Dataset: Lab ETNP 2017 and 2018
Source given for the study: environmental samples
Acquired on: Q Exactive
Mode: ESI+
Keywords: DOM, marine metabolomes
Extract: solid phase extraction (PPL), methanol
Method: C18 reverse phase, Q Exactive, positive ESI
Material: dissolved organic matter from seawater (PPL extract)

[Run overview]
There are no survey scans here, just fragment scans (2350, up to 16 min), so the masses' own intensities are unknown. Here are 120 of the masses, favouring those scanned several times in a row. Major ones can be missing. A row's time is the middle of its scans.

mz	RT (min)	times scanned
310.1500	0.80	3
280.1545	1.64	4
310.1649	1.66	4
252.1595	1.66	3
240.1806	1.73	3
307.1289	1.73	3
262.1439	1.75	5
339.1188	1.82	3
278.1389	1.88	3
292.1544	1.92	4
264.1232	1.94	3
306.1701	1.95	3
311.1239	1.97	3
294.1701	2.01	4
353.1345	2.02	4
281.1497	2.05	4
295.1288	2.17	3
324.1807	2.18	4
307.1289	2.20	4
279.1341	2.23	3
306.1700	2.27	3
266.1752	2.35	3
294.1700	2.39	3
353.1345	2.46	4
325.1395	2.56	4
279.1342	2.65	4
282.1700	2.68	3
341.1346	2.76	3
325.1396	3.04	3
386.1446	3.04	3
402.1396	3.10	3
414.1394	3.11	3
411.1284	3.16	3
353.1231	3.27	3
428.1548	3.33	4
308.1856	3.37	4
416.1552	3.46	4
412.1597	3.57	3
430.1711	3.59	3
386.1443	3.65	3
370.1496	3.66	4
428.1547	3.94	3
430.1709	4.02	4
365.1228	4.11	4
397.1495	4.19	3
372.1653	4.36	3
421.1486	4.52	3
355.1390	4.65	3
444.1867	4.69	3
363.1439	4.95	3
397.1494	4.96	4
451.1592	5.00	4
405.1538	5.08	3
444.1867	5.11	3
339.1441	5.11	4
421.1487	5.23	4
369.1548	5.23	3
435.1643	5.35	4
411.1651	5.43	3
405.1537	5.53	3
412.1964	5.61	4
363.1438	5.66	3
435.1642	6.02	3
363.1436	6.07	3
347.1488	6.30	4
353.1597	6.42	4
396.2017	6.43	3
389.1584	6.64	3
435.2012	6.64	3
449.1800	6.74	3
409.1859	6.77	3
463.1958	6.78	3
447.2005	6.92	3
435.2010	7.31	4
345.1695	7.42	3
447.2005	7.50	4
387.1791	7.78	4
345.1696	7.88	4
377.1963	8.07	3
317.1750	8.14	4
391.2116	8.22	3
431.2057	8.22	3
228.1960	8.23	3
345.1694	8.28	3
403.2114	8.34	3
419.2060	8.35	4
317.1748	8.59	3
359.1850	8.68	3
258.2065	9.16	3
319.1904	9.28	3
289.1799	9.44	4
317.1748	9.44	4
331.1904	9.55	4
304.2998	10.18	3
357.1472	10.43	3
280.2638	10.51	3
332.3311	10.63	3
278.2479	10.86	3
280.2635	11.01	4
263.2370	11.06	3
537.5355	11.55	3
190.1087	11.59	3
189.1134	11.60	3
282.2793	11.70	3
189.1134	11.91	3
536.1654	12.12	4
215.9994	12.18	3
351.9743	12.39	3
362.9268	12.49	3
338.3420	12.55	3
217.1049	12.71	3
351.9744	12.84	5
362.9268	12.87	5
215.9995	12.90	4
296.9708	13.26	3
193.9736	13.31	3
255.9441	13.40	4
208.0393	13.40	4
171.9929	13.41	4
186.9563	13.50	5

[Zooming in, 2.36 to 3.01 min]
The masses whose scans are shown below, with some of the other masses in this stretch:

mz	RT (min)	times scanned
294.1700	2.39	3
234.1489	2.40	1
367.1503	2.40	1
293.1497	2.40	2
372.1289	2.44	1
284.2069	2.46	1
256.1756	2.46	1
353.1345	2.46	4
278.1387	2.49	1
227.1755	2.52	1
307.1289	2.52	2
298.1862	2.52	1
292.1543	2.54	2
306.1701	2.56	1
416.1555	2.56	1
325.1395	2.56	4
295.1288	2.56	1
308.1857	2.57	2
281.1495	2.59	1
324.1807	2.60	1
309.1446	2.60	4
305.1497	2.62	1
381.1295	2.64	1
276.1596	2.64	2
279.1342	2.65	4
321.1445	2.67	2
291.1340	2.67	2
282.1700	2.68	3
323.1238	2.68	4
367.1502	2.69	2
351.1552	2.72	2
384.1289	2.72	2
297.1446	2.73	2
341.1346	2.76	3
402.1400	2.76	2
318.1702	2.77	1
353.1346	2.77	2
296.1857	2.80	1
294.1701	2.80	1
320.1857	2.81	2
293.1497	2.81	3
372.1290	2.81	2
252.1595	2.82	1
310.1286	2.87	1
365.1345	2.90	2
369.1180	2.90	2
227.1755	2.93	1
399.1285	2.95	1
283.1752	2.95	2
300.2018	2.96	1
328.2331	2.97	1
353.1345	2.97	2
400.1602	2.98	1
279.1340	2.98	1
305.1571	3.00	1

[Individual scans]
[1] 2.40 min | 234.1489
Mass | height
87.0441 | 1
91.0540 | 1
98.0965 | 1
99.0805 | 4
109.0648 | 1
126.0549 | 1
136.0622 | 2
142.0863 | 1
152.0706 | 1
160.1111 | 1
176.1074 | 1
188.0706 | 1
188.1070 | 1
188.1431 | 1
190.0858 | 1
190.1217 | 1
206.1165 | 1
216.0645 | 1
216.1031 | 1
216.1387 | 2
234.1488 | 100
Composition C14H20NO2+; not identified further. Estimated probability 0.97.
Peaks:
m/z 234.1488 C14H20NO2+ (precursor)
m/z 216.1387 C14H18NO+
m/z 190.0858 C11H12NO2+
m/z 188.1431 C13H18N+
m/z 188.1070 C12H14NO+
m/z 176.1074 C11H14NO+
m/z 152.0706 C8H10NO2+
m/z 142.0863 C7H12NO2+
m/z 126.0549 C6H8NO2+
m/z 109.0648 C7H9O+
m/z 99.0805 C6H11O+
m/z 98.0965 C6H12N+
m/z 91.0540 C7H7+
m/z 87.0441 C4H7O2+

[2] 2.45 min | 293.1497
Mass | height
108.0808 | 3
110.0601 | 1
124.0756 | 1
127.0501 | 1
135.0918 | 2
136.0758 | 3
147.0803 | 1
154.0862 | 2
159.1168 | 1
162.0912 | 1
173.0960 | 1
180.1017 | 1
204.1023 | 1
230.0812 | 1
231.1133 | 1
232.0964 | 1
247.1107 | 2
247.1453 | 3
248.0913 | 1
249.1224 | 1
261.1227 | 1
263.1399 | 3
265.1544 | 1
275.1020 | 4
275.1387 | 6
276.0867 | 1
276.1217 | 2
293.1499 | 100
Composition C15H21N2O4+; not identified further. Estimated probability 0.94.
Peaks:
m/z 293.1499 C15H21N2O4+ (precursor)
m/z 275.1387 C15H19N2O3+
m/z 265.1544 C14H21N2O3+
m/z 263.1399 C14H19N2O3+
m/z 261.1227 C14H17N2O3+
m/z 248.0913 C13H14NO4+
m/z 247.1453 C14H19N2O2+
m/z 232.0964 C13H14NO3+
m/z 231.1133 C13H15N2O2+
m/z 230.0812 C13H12NO3+
m/z 204.1023 C12H14NO2+
m/z 180.1017 C10H14NO2+
m/z 173.0960 C12H13O+
m/z 162.0912 C10H12NO+
m/z 159.1168 C12H15+
m/z 154.0862 C8H12NO2+
m/z 147.0803 C10H11O+
m/z 136.0758 C8H10NO+
m/z 135.0918 C8H11N2+
m/z 127.0501 C5H7N2O2+
m/z 124.0756 C7H10NO+
m/z 110.0601 C6H8NO+
m/z 108.0808 C7H10N+

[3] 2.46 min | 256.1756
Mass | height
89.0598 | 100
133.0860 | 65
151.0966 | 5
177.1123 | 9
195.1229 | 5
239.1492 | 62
Best structure, with high confidence: pentaethylene glycol, OCCOCCOCCOCCOCCO (C10H22O6, [M+NH4]+). Estimated probability 0.91.
Peaks:
m/z 239.1492 C10H23O6+
m/z 195.1229 C8H19O5+ (piece *OCCOCCOCCOCCO)
m/z 177.1123 C8H17O4+ (piece *CCOCCOCCOCCO)
m/z 151.0966 C6H15O4+ (piece *OCCOCCOCCO)
m/z 133.0860 C6H13O3+ (piece *CCOCCOCCO)
m/z 89.0598 C4H9O2+ (piece *CCOCCO)
Candidates for C10H22O6 [M+NH4]+, with the chance of each:
pentaethylene glycol, OCCOCCOCCOCCOCCO 91%
other 9%

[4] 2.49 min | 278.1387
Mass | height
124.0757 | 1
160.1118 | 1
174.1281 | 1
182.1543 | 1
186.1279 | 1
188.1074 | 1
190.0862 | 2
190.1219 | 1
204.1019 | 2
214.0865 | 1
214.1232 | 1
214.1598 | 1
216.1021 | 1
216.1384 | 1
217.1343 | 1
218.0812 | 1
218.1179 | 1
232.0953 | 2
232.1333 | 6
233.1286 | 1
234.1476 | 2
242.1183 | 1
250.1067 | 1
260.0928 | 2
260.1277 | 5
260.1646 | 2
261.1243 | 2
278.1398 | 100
Composition C15H20NO4+; not identified further. Estimated probability 1.00.
Peaks:
m/z 278.1398 C15H20NO4+ (precursor)
m/z 260.1277 C15H18NO3+
m/z 250.1067 C13H16NO4+
m/z 242.1183 C15H16NO2+
m/z 232.1333 C14H18NO2+
m/z 218.1179 C13H16NO2+
m/z 218.0812 C12H12NO3+
m/z 216.1384 C14H18NO+
m/z 216.1021 C13H14NO2+
m/z 214.1232 C14H16NO+
m/z 214.0865 C13H12NO2+
m/z 204.1019 C12H14NO2+
m/z 190.1219 C12H16NO+
m/z 190.0862 C11H12NO2+
m/z 188.1074 C12H14NO+
m/z 186.1279 C13H16N+
m/z 174.1281 C12H16N+
m/z 160.1118 C11H14N+
m/z 124.0757 C7H10NO+

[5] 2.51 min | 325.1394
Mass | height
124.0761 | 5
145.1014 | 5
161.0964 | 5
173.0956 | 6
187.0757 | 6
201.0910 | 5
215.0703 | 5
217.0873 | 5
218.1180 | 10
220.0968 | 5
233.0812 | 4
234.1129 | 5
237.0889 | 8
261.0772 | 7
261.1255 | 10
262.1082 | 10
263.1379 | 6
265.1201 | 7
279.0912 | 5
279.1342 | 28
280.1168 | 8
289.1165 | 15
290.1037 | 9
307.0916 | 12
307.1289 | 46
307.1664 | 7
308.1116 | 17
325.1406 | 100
Composition C15H21N2O6+; not identified further. Estimated probability 0.99.
Peaks:
m/z 325.1406 C15H21N2O6+ (precursor)
m/z 307.1289 C15H19N2O5+
m/z 279.1342 C14H19N2O4+
m/z 262.1082 C14H16NO4+
m/z 234.1129 C13H16NO3+
m/z 233.0812 C13H13O4+
m/z 220.0968 C12H14NO3+
m/z 218.1180 C13H16NO2+
m/z 215.0703 C13H11O3+
m/z 201.0910 C13H13O2+
m/z 187.0757 C12H11O2+
m/z 173.0956 C12H13O+
m/z 161.0964 C11H13O+
m/z 145.1014 C11H13+
m/z 124.0761 C7H10NO+

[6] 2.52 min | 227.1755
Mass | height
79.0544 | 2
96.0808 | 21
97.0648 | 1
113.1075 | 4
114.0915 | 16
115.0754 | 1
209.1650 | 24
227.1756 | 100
Composition C12H23N2O2+; not identified further. Estimated probability 0.99.
Peaks:
m/z 227.1756 C12H23N2O2+ (precursor)
m/z 209.1650 C12H21N2O+
m/z 115.0754 C6H11O2+
m/z 114.0915 C6H12NO+
m/z 113.1075 C6H13N2+
m/z 97.0648 C6H9O+
m/z 96.0808 C6H10N+
m/z 79.0544 C6H7+

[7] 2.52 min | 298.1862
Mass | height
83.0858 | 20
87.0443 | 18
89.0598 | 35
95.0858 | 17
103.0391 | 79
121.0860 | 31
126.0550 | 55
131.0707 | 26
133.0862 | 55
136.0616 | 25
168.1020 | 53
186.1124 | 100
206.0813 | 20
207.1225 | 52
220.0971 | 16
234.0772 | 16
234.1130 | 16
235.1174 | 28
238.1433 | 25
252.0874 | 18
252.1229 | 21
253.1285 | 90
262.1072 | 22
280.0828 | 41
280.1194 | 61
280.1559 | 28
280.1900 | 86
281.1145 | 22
Composition C12H28NO7+; not identified further. Estimated probability 0.96.
Peaks:
m/z 253.1285 C10H21O7+
m/z 235.1174 C10H19O6+
m/z 207.1225 C9H19O5+
m/z 186.1124 C9H16NO3+
m/z 168.1020 C9H14NO2+
m/z 133.0862 C6H13O3+
m/z 131.0707 C6H11O3+
m/z 121.0860 C5H13O3+
m/z 103.0391 C4H7O3+
m/z 95.0858 C7H11+
m/z 89.0598 C4H9O2+
m/z 87.0443 C4H7O2+
m/z 83.0858 C6H11+

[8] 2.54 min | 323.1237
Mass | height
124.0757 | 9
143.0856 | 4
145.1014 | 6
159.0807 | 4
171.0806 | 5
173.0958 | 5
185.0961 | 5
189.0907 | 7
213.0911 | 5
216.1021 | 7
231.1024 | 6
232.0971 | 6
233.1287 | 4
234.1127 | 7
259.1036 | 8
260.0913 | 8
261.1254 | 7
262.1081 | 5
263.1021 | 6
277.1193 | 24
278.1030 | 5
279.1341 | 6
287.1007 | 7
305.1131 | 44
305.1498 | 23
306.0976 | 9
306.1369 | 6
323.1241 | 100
Composition C15H19N2O6+; not identified further. Estimated probability 0.99.
Peaks:
m/z 323.1241 C15H19N2O6+ (precursor)
m/z 306.0976 C15H16NO6+
m/z 305.1131 C15H17N2O5+
m/z 279.1341 C14H19N2O4+
m/z 278.1030 C14H16NO5+
m/z 277.1193 C14H17N2O4+
m/z 263.1021 C13H15N2O4+
m/z 262.1081 C14H16NO4+
m/z 260.0913 C14H14NO4+
m/z 234.1127 C13H16NO3+
m/z 233.1287 C13H17N2O2+
m/z 232.0971 C13H14NO3+
m/z 231.1024 C14H15O3+
m/z 216.1021 C13H14NO2+
m/z 213.0911 C14H13O2+
m/z 189.0907 C12H13O2+
m/z 185.0961 C13H13O+
m/z 173.0958 C12H13O+
m/z 171.0806 C12H11O+
m/z 159.0807 C11H11O+
m/z 145.1014 C11H13+
m/z 143.0856 C11H11+
m/z 124.0757 C7H10NO+

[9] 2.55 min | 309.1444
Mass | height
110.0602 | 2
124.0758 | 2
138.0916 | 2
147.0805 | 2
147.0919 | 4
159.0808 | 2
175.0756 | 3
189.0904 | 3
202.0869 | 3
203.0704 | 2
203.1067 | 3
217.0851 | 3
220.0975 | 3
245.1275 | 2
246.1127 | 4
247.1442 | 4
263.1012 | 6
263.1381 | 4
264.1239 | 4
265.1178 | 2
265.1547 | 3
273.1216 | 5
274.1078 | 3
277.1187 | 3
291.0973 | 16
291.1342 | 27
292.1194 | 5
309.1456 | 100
Composition C15H21N2O5+; not identified further. Estimated probability 0.99.
Peaks:
m/z 309.1456 C15H21N2O5+ (precursor)
m/z 291.1342 C15H19N2O4+
m/z 277.1187 C14H17N2O4+
m/z 274.1078 C15H16NO4+
m/z 265.1547 C14H21N2O3+
m/z 265.1178 C13H17N2O4+
m/z 264.1239 C14H18NO4+
m/z 247.1442 C14H19N2O2+
m/z 246.1127 C14H16NO3+
m/z 220.0975 C12H14NO3+
m/z 203.1067 C13H15O2+
m/z 203.0704 C12H11O3+
m/z 202.0869 C12H12NO2+
m/z 189.0904 C12H13O2+
m/z 175.0756 C11H11O2+
m/z 159.0808 C11H11O+
m/z 147.0919 C9H11N2+
m/z 147.0805 C10H11O+
m/z 138.0916 C8H12NO+
m/z 124.0758 C7H10NO+
m/z 110.0602 C6H8NO+

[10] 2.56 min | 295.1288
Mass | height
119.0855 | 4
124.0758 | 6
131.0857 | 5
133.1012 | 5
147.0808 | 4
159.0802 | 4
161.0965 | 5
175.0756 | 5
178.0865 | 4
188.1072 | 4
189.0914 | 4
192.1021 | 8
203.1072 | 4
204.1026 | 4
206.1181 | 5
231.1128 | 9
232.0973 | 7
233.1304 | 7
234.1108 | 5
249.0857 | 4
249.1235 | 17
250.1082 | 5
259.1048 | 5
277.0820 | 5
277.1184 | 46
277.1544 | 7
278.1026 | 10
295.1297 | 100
Composition C14H19N2O5+; not identified further. Estimated probability 1.00.
Peaks:
m/z 295.1297 C14H19N2O5+ (precursor)
m/z 278.1026 C14H16NO5+
m/z 277.1184 C14H17N2O4+
m/z 250.1082 C13H16NO4+
m/z 249.1235 C13H17N2O3+
m/z 232.0973 C13H14NO3+
m/z 231.1128 C13H15N2O2+
m/z 206.1181 C12H16NO2+
m/z 204.1026 C12H14NO2+
m/z 203.1072 C13H15O2+
m/z 192.1021 C11H14NO2+
m/z 189.0914 C12H13O2+
m/z 188.1072 C12H14NO+
m/z 178.0865 C10H12NO2+
m/z 175.0756 C11H11O2+
m/z 161.0965 C11H13O+
m/z 159.0802 C11H11O+
m/z 147.0808 C10H11O+
m/z 133.1012 C10H13+
m/z 131.0857 C10H11+
m/z 124.0758 C7H10NO+
m/z 119.0855 C9H11+

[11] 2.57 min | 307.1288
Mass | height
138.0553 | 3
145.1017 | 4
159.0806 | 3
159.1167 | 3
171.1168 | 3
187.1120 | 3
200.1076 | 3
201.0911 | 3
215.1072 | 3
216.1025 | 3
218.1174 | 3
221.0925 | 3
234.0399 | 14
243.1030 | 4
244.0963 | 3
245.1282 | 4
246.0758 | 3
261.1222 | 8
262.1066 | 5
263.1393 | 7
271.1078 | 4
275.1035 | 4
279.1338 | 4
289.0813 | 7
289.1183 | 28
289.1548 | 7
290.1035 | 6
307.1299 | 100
Composition C15H19N2O5+; not identified further. Estimated probability 0.96.
Peaks:
m/z 307.1299 C15H19N2O5+ (precursor)
m/z 290.1035 C15H16NO5+
m/z 289.1183 C15H17N2O4+
m/z 279.1338 C14H19N2O4+
m/z 275.1035 C14H15N2O4+
m/z 271.1078 C15H15N2O3+
m/z 263.1393 C14H19N2O3+
m/z 246.0758 C13H12NO4+
m/z 245.1282 C14H17N2O2+
m/z 244.0963 C14H14NO3+
m/z 234.0399 C11H8NO5+
m/z 221.0925 C11H13N2O3+
m/z 218.1174 C13H16NO2+
m/z 216.1025 C13H14NO2+
m/z 215.1072 C14H15O2+
m/z 201.0911 C13H13O2+
m/z 200.1076 C13H14NO+
m/z 187.1120 C13H15O+
m/z 171.1168 C13H15+
m/z 159.1167 C12H15+
m/z 159.0806 C11H11O+
m/z 145.1017 C11H13+
m/z 138.0553 C7H8NO2+

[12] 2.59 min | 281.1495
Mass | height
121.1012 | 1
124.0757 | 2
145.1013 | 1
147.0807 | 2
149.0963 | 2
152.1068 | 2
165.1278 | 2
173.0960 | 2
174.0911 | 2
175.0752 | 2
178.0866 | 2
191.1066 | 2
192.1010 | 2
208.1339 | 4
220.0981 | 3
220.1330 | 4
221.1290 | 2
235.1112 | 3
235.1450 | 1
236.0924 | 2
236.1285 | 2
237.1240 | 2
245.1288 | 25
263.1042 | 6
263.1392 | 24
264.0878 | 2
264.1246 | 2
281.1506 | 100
Composition C14H21N2O4+; not identified further. Estimated probability 0.99.
Peaks:
m/z 281.1506 C14H21N2O4+ (precursor)
m/z 263.1392 C14H19N2O3+
m/z 245.1288 C14H17N2O2+
m/z 237.1240 C12H17N2O3+
m/z 236.1285 C13H18NO3+
m/z 236.0924 C12H14NO4+
m/z 235.1450 C13H19N2O2+
m/z 221.1290 C12H17N2O2+
m/z 220.1330 C13H18NO2+
m/z 208.1339 C12H18NO2+
m/z 191.1066 C12H15O2+
m/z 178.0866 C10H12NO2+
m/z 175.0752 C11H11O2+
m/z 174.0911 C11H12NO+
m/z 173.0960 C12H13O+
m/z 165.1278 C11H17O+
m/z 152.1068 C9H14NO+
m/z 149.0963 C10H13O+
m/z 147.0807 C10H11O+
m/z 145.1013 C11H13+
m/z 124.0757 C7H10NO+
m/z 121.1012 C9H13+
Candidates for C14H20N2O4 [M+H]+, with the chance of each:
NCCCC(NC(Cc1ccccc1)C(=O)O)C(=O)O 15%
2,5-bis(propylamino)terephthalic acid, CCCNc1cc(C(=O)O)c(NCCC)cc1C(=O)O 9%
other 76%

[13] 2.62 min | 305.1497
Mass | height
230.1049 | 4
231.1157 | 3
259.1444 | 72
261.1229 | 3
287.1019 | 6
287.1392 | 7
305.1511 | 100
Composition C16H21N2O4+; not identified further. Estimated probability 1.00.
Peaks:
m/z 305.1511 C16H21N2O4+ (precursor)
m/z 287.1392 C16H19N2O3+
m/z 261.1229 C14H17N2O3+
m/z 259.1444 C15H19N2O2+

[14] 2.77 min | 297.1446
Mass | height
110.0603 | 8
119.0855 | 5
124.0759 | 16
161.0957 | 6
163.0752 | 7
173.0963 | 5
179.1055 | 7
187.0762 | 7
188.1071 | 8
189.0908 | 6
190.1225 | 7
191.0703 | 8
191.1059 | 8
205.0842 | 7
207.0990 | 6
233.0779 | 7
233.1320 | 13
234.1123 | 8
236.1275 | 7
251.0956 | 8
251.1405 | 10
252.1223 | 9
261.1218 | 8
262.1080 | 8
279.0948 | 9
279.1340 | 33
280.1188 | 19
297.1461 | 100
Composition C14H21N2O5+; not identified further. Estimated probability 0.99.
Peaks:
m/z 297.1461 C14H21N2O5+ (precursor)
m/z 280.1188 C14H18NO5+
m/z 279.1340 C14H19N2O4+
m/z 262.1080 C14H16NO4+
m/z 252.1223 C13H18NO4+
m/z 236.1275 C13H18NO3+
m/z 234.1123 C13H16NO3+
m/z 191.1059 C12H15O2+
m/z 191.0703 C11H11O3+
m/z 190.1225 C12H16NO+
m/z 189.0908 C12H13O2+
m/z 188.1071 C12H14NO+
m/z 187.0762 C12H11O2+
m/z 173.0963 C12H13O+
m/z 163.0752 C10H11O2+
m/z 161.0957 C11H13O+
m/z 124.0759 C7H10NO+
m/z 119.0855 C9H11+
m/z 110.0603 C6H8NO+

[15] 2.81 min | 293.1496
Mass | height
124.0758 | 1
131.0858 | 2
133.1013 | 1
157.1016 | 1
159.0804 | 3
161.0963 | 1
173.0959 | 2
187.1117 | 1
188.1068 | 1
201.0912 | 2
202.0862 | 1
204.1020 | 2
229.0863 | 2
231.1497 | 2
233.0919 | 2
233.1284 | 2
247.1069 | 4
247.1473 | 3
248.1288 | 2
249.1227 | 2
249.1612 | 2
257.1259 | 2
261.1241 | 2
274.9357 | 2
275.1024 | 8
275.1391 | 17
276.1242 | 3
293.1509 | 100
Composition C15H21N2O4+; not identified further. Estimated probability 0.99.
Peaks:
m/z 293.1509 C15H21N2O4+ (precursor)
m/z 276.1242 C15H18NO4+
m/z 275.1391 C15H19N2O3+
m/z 261.1241 C14H17N2O3+
m/z 249.1227 C13H17N2O3+
m/z 248.1288 C14H18NO3+
m/z 233.1284 C13H17N2O2+
m/z 233.0919 C12H13N2O3+
m/z 231.1497 C14H19N2O+
m/z 229.0863 C14H13O3+
m/z 204.1020 C12H14NO2+
m/z 202.0862 C12H12NO2+
m/z 201.0912 C13H13O2+
m/z 188.1068 C12H14NO+
m/z 187.1117 C13H15O+
m/z 173.0959 C12H13O+
m/z 161.0963 C11H13O+
m/z 159.0804 C11H11O+
m/z 157.1016 C12H13+
m/z 133.1013 C10H13+
m/z 131.0858 C10H11+
m/z 124.0758 C7H10NO+

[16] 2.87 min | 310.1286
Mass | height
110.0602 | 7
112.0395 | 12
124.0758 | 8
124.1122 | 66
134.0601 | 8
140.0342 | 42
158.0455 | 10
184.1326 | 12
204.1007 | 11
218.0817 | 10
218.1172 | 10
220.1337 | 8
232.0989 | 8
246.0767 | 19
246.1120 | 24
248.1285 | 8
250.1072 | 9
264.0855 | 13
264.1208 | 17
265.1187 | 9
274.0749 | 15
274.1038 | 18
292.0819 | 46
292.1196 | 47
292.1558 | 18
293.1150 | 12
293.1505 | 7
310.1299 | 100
Composition C15H20NO6+; not identified further. Estimated probability 1.00.
Peaks:
m/z 310.1299 C15H20NO6+ (precursor)
m/z 250.1072 C13H16NO4+
m/z 248.1285 C14H18NO3+
m/z 246.1120 C14H16NO3+
m/z 246.0767 C13H12NO4+
m/z 220.1337 C13H18NO2+
m/z 218.1172 C13H16NO2+
m/z 218.0817 C12H12NO3+
m/z 158.0455 C6H8NO4+
m/z 140.0342 C6H6NO3+
m/z 134.0601 C8H8NO+
m/z 124.1122 C8H14N+
m/z 124.0758 C7H10NO+
m/z 112.0395 C5H6NO2+
m/z 110.0602 C6H8NO+

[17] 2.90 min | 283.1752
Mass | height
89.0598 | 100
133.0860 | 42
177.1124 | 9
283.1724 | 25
[M+H]+ of Hexaethylene glycol (C12H26O7); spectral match. OCCOCCOCCOCCOCCOCCO Stereochemistry is not determined.
Peaks:
m/z 283.1724 C12H27O7+ (precursor)
m/z 177.1124 C8H17O4+ (piece *CCOCCOCCOCCO)
m/z 133.0860 C6H13O3+ (piece *CCOCCOCCO)
m/z 89.0598 C4H9O2+ (piece *CCOCCO)

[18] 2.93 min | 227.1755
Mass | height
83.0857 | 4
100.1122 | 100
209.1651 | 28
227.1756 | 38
Composition C12H23N2O2+; not identified further. Estimated probability 1.00.
Peaks:
m/z 227.1756 C12H23N2O2+ (precursor)
m/z 209.1651 C12H21N2O+
m/z 100.1122 C6H14N+
m/z 83.0857 C6H11+

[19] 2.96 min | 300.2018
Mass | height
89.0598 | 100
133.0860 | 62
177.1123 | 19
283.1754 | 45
Appears at about the same time as scan 17, and the two masses fit one molecule, C12H26O7, as [M+H]+ there and [M+NH4]+ here. Best structure, with high confidence: Hexaethylene glycol, OCCOCCOCCOCCOCCOCCO (C12H26O7, [M+NH4]+). Estimated probability 0.95. Class: Organooxygen compounds.
Peaks:
m/z 283.1754 C12H27O7+
m/z 133.0860 C6H13O3+ (piece *CCOCCOCCO)
m/z 89.0598 C4H9O2+ (piece *CCOCCO)
Candidates for C12H26O7 [M+NH4]+, with the chance of each:
Hexaethylene glycol, OCCOCCOCCOCCOCCOCCO 95%
other 5%

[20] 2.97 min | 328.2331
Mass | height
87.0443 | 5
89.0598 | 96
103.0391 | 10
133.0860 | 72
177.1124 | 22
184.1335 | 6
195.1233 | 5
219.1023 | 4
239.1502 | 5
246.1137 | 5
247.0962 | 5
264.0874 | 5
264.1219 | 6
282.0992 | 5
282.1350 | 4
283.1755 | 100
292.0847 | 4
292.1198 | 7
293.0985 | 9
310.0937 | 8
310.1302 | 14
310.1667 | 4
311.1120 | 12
C14H34NO7+; most likely C14H30O7 as [M+NH4]+. No structure assigned. Estimated probability 0.98.
Peaks:
m/z 283.1755 C12H27O7+
m/z 195.1233 C8H19O5+
m/z 177.1124 C8H17O4+
m/z 133.0860 C6H13O3+
m/z 103.0391 C4H7O3+
m/z 89.0598 C4H9O2+
m/z 87.0443 C4H7O2+

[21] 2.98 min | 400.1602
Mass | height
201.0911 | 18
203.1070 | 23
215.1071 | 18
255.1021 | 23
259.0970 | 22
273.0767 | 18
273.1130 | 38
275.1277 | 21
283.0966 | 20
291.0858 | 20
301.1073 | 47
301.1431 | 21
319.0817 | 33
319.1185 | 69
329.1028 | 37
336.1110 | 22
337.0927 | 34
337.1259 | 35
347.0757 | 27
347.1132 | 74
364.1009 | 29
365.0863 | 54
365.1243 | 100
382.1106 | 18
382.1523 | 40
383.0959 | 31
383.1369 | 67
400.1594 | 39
C18H26NO9+; most likely C18H22O9 as [M+NH4]+. No structure assigned. Estimated probability 0.97.
Peaks:
m/z 400.1594 C18H26NO9+ (precursor)
m/z 365.1243 C18H21O8+
m/z 347.1132 C18H19O7+
m/z 337.0927 C16H17O8+
m/z 329.1028 C18H17O6+
m/z 319.1185 C17H19O6+
m/z 319.0817 C16H15O7+
m/z 301.1073 C17H17O5+
m/z 291.0858 C15H15O6+
m/z 283.0966 C17H15O4+
m/z 275.1277 C16H19O4+
m/z 273.1130 C16H17O4+
m/z 273.0767 C15H13O5+
m/z 259.0970 C15H15O4+
m/z 255.1021 C16H15O3+
m/z 215.1071 C14H15O2+
m/z 203.1070 C13H15O2+
m/z 201.0911 C13H13O2+

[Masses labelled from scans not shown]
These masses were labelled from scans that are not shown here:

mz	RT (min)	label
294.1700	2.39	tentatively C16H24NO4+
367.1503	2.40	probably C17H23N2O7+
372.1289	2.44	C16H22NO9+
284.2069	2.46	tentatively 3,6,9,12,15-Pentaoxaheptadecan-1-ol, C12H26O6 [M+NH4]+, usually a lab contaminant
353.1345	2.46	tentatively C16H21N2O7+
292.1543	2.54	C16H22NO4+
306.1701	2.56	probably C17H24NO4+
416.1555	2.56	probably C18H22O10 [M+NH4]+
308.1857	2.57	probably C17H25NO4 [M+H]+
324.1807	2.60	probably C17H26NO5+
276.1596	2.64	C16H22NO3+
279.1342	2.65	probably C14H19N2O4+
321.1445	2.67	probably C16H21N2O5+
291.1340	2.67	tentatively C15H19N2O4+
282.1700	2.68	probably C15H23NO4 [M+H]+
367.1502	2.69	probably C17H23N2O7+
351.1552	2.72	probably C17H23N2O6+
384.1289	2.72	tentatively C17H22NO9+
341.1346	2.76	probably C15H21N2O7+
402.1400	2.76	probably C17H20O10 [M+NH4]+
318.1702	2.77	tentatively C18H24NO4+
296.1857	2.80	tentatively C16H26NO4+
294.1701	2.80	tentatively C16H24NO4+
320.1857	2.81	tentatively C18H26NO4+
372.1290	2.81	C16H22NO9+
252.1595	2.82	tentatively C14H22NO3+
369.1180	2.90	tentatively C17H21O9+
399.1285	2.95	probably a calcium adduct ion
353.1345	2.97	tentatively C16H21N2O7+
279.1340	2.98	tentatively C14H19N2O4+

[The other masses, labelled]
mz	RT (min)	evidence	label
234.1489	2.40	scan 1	C14H20NO2+
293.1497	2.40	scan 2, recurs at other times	C15H21N2O4+ (perhaps background, or a peak's tail)
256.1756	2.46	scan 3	pentaethylene glycol, C10H22O6 [M+NH4]+, usually a lab contaminant
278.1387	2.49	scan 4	C15H20NO4+
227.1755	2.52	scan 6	C12H23N2O2+
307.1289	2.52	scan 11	C15H19N2O5+
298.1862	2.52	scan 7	C12H28NO7+
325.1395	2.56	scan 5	C15H21N2O6+
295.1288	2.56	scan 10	C14H19N2O5+
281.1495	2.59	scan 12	C14H21N2O4+
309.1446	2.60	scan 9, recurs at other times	C15H21N2O5+ (perhaps background, or a peak's tail)
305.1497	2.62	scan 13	C16H21N2O4+
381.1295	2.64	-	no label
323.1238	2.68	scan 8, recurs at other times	C15H19N2O6+ (perhaps background, or a peak's tail)
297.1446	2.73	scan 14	C14H21N2O5+
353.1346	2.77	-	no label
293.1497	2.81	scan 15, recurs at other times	C15H21N2O4+ (perhaps background, or a peak's tail)
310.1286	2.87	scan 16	C15H20NO6+
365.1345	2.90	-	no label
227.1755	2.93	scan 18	C12H23N2O2+
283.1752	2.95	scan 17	putatively Hexaethylene glycol, C12H26O7 [M+H]+, usually a lab contaminant
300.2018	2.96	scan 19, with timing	probably [M+NH4]+ of the molecule that gives 283.1752 (putatively Hexaethylene glycol), usually a lab contaminant
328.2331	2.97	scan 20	probably C14H30O7 [M+NH4]+
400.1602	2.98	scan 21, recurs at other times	probably C18H22O9 [M+NH4]+ (perhaps background, or a peak's tail)
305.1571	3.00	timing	probably [M+Na]+ of the molecule that gives 283.1752 (putatively Hexaethylene glycol), usually a lab contaminant

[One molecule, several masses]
- At 2.95 min, 3 masses probably come from one molecule, putatively Hexaethylene glycol (C12H26O7), usually a lab contaminant: 283.1752 [M+H]+, 305.1571 [M+Na]+ and 300.2018 [M+NH4]+.